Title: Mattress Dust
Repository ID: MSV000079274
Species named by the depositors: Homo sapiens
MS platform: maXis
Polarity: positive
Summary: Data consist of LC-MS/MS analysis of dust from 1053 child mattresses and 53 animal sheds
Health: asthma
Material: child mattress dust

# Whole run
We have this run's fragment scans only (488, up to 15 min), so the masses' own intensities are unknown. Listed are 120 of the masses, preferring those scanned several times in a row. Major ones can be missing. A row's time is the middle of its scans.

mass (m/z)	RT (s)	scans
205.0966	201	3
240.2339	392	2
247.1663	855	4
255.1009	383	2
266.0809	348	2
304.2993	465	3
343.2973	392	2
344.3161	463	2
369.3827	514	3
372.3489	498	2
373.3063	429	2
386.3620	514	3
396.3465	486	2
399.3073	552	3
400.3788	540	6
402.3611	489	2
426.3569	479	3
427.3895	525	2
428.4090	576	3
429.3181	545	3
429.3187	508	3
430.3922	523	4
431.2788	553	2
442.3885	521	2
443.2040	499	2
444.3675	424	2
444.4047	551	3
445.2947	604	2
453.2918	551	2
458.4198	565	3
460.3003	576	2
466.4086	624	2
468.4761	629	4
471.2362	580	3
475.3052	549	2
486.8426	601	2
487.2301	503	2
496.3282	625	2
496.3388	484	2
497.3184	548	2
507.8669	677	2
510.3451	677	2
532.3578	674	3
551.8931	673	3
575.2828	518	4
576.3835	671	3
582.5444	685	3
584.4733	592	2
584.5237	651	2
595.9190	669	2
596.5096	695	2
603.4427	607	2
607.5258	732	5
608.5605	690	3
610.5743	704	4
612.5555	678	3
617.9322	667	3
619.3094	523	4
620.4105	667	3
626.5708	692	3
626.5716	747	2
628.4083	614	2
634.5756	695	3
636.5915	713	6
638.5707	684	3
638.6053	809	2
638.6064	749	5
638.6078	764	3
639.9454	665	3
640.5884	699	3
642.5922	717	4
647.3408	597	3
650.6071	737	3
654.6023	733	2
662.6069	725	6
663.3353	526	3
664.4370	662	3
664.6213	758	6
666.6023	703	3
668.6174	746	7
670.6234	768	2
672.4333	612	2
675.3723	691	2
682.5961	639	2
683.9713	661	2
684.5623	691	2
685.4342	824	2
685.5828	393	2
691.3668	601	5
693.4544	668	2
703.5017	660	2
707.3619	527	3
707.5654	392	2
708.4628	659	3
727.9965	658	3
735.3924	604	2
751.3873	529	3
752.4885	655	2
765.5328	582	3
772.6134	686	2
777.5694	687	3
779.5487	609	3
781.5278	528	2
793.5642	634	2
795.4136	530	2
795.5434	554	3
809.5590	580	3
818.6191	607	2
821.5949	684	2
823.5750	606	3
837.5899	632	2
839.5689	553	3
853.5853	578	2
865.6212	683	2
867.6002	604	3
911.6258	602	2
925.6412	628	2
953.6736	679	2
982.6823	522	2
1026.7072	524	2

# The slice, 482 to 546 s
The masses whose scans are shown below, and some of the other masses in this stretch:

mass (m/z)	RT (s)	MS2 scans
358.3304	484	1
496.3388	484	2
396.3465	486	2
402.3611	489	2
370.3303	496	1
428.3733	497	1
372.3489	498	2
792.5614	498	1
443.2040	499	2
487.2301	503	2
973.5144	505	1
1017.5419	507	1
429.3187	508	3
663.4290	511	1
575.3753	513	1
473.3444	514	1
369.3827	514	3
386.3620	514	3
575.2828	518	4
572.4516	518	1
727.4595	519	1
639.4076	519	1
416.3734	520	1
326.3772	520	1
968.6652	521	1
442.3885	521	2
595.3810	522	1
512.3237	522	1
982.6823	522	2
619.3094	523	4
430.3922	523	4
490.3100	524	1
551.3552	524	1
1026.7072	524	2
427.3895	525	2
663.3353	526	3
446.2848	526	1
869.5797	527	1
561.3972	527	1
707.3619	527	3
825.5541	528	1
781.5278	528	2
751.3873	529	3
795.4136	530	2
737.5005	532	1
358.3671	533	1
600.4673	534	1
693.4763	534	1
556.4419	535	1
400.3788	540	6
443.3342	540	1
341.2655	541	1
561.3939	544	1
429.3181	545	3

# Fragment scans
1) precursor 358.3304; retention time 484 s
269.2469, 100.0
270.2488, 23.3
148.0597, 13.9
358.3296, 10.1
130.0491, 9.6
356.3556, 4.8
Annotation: Ion C21H44NO3+, likely [M]+ of C21H44NO3; structure open.
Assigned peaks: 269.2469 C17H33O2+; 358.3296 precursor
Possible structures for C21H44NO3 [M]+ (probability): CCCCCCCCCCCCCC(=O)OCCC[N+](C)(C)CCO (in silico) (0.06); CCCCCCCCCCCCCCC(=O)OCC[N+](C)(C)CCO (in silico) (0.05); something else (0.89)

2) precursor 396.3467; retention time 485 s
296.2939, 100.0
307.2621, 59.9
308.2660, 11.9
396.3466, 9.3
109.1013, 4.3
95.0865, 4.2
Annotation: Ion C24H46NO3+, likely [M]+ of C24H46NO3; structure open. Class: Fatty Acyls.
Assigned peaks: 95.0865 C7H11+; 109.1013 C8H13+; 296.2939 C19H38NO+; 307.2621 C20H35O2+; 396.3466 precursor
Possible structures (probability): CCCCCC=CCC=CCCCCCCCC(=O)OCC[N+](C)(C)CCO as [M]+ (in silico) (0.15); CCCCCC=CCC=CCCCCCCCC(=O)OCCN(C)CCOC as [M+H]+ (0.03); something else (0.82)

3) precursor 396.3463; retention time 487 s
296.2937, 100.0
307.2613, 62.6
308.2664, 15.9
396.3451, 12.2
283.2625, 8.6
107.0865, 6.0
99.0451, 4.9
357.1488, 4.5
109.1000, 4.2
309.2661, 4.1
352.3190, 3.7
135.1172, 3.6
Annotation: Ion C24H46NO3+, likely [M]+ of C24H46NO3; structure open.
Assigned peaks: 99.0451 C5H7O2+; 107.0865 C8H11+; 109.1000 C8H13+; 283.2625 C18H35O2+; 296.2937 C19H38NO+; 307.2613 C20H35O2+; 396.3451 precursor
Possible structures (probability): CCCCCC=CCC=CCCCCCCCC(=O)OCC[N+](C)(C)CCO as [M]+ (in silico) (0.15); CCCCCC=CCC=CCCCCCCCC(=O)OCCN(C)CCOC as [M+H]+ (0.03); something else (0.82)

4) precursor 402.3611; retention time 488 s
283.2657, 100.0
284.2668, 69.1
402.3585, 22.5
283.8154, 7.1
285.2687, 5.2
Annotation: Tentatively 2-hexadecanoyloxyethyl-bis(2-hydroxyethyl)-methylazanium, CCCCCCCCCCCCCCCC(=O)OCC[N+](C)(CCO)CCO or a related isomer (C23H48NO4, [M]+).
Assigned peaks: 283.2657 C18H35O2+; 402.3585 precursor

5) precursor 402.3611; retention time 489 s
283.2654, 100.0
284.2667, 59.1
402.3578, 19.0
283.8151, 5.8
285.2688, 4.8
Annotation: Tentatively 2-hexadecanoyloxyethyl-bis(2-hydroxyethyl)-methylazanium, CCCCCCCCCCCCCCCC(=O)OCC[N+](C)(CCO)CCO or a related isomer (C23H48NO4, [M]+).
Assigned peaks: 283.2654 C18H35O2+; 402.3578 precursor

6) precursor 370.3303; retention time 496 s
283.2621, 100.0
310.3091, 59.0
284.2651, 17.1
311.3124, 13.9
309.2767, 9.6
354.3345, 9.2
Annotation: Ion C22H44NO3+, likely [M+H]+ of C22H43NO3; structure open.
Assigned peaks: 283.2621 C18H35O2+; 309.2767 C20H37O2+; 310.3091 C20H40NO+
Possible structures for C22H43NO3 [M+H]+ (probability): 2-(octadecanoylamino)ethyl acetate, CCCCCCCCCCCCCCCCCC(=O)NCCOC(C)=O (0.07); something else (0.93)

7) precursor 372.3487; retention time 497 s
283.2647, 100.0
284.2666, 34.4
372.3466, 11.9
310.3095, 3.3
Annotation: Tentatively 2-hexadecanoyloxyethyl-(2-hydroxyethyl)-dimethylazanium, CCCCCCCCCCCCCCCC(=O)OCC[N+](C)(C)CCO or a related isomer (C22H46NO3, [M]+).
Assigned peaks: 283.2647 C18H35O2+; 372.3466 precursor

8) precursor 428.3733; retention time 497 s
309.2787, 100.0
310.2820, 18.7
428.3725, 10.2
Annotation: Tentatively CCCCCCCCC=CCCCCCCCC(=O)OCC[N+](C)(CCO)CCO or a related isomer (C25H50NO4, [M]+).
Assigned peaks: 309.2787 C20H37O2+; 428.3725 precursor

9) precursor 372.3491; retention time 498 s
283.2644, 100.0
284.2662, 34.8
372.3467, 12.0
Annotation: Tentatively 2-hexadecanoyloxyethyl-(2-hydroxyethyl)-dimethylazanium, CCCCCCCCCCCCCCCC(=O)OCC[N+](C)(C)CCO or a related isomer (C22H46NO3, [M]+).
Assigned peaks: 283.2644 C18H35O2+; 372.3467 precursor

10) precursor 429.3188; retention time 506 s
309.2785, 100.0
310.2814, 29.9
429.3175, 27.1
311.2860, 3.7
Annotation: Tentatively Laureth-5, CCCCCCCCCCCCOCCOCCOCCOCCOCCO or a related isomer (C22H46O6, [M+Na]+). This ion alone may not settle the call.

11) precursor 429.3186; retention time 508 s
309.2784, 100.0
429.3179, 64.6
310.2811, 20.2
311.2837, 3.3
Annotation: [M+Na]+ of C22H46O6; probably Laureth-5, CCCCCCCCCCCCOCCOCCOCCOCCOCCO or a near isomer. This ion alone may not settle the call.

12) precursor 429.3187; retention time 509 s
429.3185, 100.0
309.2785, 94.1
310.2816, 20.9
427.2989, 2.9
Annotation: [M+Na]+ of C22H46O6; probably Laureth-5, CCCCCCCCCCCCOCCOCCOCCOCCOCCO or a near isomer. This ion alone may not settle the call.

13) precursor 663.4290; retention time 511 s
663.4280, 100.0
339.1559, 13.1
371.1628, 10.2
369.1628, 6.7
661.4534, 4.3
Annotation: Tentative composition C32H64NaO12+. This ion alone may not settle the call.

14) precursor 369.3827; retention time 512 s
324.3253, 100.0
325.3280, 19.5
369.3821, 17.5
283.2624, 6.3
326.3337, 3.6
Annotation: [M+H]+ of C23H48N2O; probably Stearamidopropyl dimethylamine, CCCCCCCCCCCCCCCCCC(=O)NCCCN(C)C or a near isomer.
Assigned peaks: 324.3253 C21H42NO+; 369.3821 precursor

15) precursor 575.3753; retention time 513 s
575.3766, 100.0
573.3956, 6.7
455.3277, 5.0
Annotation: Tentative composition C28H56NaO10+. A better scan would help confirm this.

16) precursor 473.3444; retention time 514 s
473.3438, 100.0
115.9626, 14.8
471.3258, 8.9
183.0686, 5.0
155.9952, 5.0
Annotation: Composition C24H50NaO7+; not identified further. This ion alone may not settle the call.

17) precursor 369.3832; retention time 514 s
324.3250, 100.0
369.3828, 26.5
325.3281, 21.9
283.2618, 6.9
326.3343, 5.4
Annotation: [M+H]+ of C23H48N2O; probably Stearamidopropyl dimethylamine, CCCCCCCCCCCCCCCCCC(=O)NCCCN(C)C or a near isomer.
Assigned peaks: 324.3250 C21H42NO+; 369.3828 precursor

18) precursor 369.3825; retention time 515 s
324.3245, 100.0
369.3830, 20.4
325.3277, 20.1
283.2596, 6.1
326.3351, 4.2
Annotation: [M+H]+ of C23H48N2O; probably Stearamidopropyl dimethylamine, CCCCCCCCCCCCCCCCCC(=O)NCCCN(C)C or a near isomer.
Assigned peaks: 324.3245 C21H42NO+; 369.3830 precursor

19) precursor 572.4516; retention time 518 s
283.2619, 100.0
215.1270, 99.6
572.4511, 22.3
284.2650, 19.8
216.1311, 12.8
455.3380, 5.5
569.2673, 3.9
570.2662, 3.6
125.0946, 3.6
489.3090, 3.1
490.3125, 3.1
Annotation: Tentative composition C32H62NO7+.
Assigned peaks: 215.1270 C11H19O4+; 283.2619 C18H35O2+; 455.3380 C26H47O6+; 572.4511 precursor
Possible structures for C32H62NO7 [M]+ (probability): CCCCCCCCCCCCCCCC(=O)OCC[N+](C)(CCO)CCOC(=O)CCCCCCCC(=O)O (in silico) (0.14); something else (0.86)

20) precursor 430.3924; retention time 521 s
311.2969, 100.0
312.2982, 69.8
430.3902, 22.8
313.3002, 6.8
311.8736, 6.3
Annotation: Tentatively bis(2-hydroxyethyl)-methyl-(2-octadecanoyloxyethyl)azanium, CCCCCCCCCCCCCCCCCC(=O)OCC[N+](C)(CCO)CCO or a related isomer (C25H52NO4, [M]+).
Assigned peaks: 311.2969 C20H39O2+; 430.3902 precursor

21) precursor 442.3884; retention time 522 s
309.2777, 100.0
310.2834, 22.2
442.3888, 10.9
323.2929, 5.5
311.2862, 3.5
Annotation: Tentative composition C26H52NO4+. A better scan would help confirm this.
Assigned peaks: 309.2777 C20H37O2+; 323.2929 C21H39O2+; 442.3888 precursor

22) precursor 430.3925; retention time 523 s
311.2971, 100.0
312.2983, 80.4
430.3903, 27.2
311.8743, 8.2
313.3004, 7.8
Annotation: Tentatively bis(2-hydroxyethyl)-methyl-(2-octadecanoyloxyethyl)azanium, CCCCCCCCCCCCCCCCCC(=O)OCC[N+](C)(CCO)CCO or a related isomer (C25H52NO4, [M]+).
Assigned peaks: 311.2971 C20H39O2+; 430.3903 precursor

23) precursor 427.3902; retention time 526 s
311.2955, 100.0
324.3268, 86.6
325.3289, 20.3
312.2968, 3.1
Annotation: Tentatively carboxymethyl-dimethyl-[3-(octadecanoylamino)propyl]azanium, CCCCCCCCCCCCCCCCCC(=O)NCCC[N+](C)(C)CC(=O)[O-] or a related isomer (C25H50N2O3, [M+H]+).
Assigned peaks: 311.2955 C20H39O2+; 324.3268 C21H42NO+

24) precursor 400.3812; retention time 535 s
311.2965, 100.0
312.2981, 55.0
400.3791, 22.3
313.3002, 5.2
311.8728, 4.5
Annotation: Tentatively 2-hydroxyethyl-dimethyl-(2-octadecanoyloxyethyl)azanium, CCCCCCCCCCCCCCCCCC(=O)OCC[N+](C)(C)CCO or a related isomer (C24H50NO3, [M]+).
Assigned peaks: 311.2965 C20H39O2+; 400.3791 precursor

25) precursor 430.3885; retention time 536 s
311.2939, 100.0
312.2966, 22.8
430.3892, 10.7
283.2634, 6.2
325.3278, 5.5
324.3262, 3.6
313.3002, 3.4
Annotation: Tentatively bis(2-hydroxyethyl)-methyl-(2-octadecanoyloxyethyl)azanium, CCCCCCCCCCCCCCCCCC(=O)OCC[N+](C)(CCO)CCO or a related isomer (C25H52NO4, [M]+).
Assigned peaks: 283.2634 C18H35O2+; 311.2939 C20H39O2+; 430.3892 precursor

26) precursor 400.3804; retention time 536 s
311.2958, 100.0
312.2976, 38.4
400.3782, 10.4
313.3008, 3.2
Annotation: Tentatively 2-hydroxyethyl-dimethyl-(2-octadecanoyloxyethyl)azanium, CCCCCCCCCCCCCCCCCC(=O)OCC[N+](C)(C)CCO or a related isomer (C24H50NO3, [M]+).
Assigned peaks: 311.2958 C20H39O2+; 400.3782 precursor

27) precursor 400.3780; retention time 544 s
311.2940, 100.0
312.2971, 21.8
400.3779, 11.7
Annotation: Tentatively 2-hydroxyethyl-dimethyl-(2-octadecanoyloxyethyl)azanium, CCCCCCCCCCCCCCCCCC(=O)OCC[N+](C)(C)CCO or a related isomer (C24H50NO3, [M]+).
Assigned peaks: 311.2940 C20H39O2+; 400.3779 precursor

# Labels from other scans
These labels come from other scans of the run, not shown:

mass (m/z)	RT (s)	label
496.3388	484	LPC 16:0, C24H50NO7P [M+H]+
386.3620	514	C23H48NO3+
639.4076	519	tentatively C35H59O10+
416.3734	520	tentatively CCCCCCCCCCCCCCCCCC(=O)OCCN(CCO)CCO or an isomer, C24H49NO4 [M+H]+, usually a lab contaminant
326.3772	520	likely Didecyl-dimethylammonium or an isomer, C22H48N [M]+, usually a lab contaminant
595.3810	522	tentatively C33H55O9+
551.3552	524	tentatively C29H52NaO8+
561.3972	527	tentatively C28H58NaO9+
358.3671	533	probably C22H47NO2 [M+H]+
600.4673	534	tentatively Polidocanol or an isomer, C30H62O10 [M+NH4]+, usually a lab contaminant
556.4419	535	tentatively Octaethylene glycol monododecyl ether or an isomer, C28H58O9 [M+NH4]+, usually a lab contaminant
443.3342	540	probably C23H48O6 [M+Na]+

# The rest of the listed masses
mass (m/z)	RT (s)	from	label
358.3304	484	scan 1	probably C21H44NO3 [M]+
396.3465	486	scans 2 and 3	probably C24H46NO3 [M]+
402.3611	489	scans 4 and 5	tentatively 2-hexadecanoyloxyethyl-bis(2-hydroxyethyl)-methylazanium or an isomer, C23H48NO4 [M]+, usually a lab contaminant
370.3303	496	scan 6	probably C22H43NO3 [M+H]+
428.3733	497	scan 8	tentatively CCCCCCCCC=CCCCCCCCC(=O)OCC[N+](C)(CCO)CCO or an isomer, C25H50NO4 [M]+, usually a lab contaminant
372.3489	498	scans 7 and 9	tentatively 2-hexadecanoyloxyethyl-(2-hydroxyethyl)-dimethylazanium or an isomer, C22H46NO3 [M]+
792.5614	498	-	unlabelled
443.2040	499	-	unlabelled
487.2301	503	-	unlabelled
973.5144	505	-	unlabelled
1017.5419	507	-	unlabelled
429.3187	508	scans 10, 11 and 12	likely Laureth-5 or an isomer, C22H46O6 [M+Na]+, usually a lab contaminant
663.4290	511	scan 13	tentatively C32H64NaO12+
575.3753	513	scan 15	tentatively C28H56NaO10+
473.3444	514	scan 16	probably C24H50NaO7+
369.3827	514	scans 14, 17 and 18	likely Stearamidopropyl dimethylamine or an isomer, C23H48N2O [M+H]+, usually a lab contaminant
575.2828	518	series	likely an ethoxylated polymer, one of a series with steps of C2H4O
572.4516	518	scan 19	tentatively C32H62NO7+
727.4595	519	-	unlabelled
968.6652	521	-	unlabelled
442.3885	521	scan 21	tentatively C26H52NO4+
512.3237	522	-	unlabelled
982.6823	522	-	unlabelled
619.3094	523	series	likely an ethoxylated polymer, one of a series with steps of C2H4O
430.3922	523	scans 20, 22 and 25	tentatively bis(2-hydroxyethyl)-methyl-(2-octadecanoyloxyethyl)azanium or an isomer, C25H52NO4 [M]+, usually a lab contaminant
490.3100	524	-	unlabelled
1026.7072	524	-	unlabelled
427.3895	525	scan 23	tentatively carboxymethyl-dimethyl-[3-(octadecanoylamino)propyl]azanium or an isomer, C25H50N2O3 [M+H]+, usually a lab contaminant
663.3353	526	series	likely an ethoxylated polymer, one of a series with steps of C2H4O
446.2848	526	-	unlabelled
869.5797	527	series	likely an ethoxylated polymer, one of a series with steps of C2H4O
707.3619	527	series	likely an ethoxylated polymer, one of a series with steps of C2H4O
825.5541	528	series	likely an ethoxylated polymer, one of a series with steps of C2H4O
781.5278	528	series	likely an ethoxylated polymer, one of a series with steps of C2H4O
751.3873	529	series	likely an ethoxylated polymer, one of a series with steps of C2H4O
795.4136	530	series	likely an ethoxylated polymer, one of a series with steps of C2H4O
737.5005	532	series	likely an ethoxylated polymer, one of a series with steps of C2H4O
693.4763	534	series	likely an ethoxylated polymer, one of a series with steps of C2H4O
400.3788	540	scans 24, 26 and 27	tentatively 2-hydroxyethyl-dimethyl-(2-octadecanoyloxyethyl)azanium or an isomer, C24H50NO3 [M]+, usually a lab contaminant
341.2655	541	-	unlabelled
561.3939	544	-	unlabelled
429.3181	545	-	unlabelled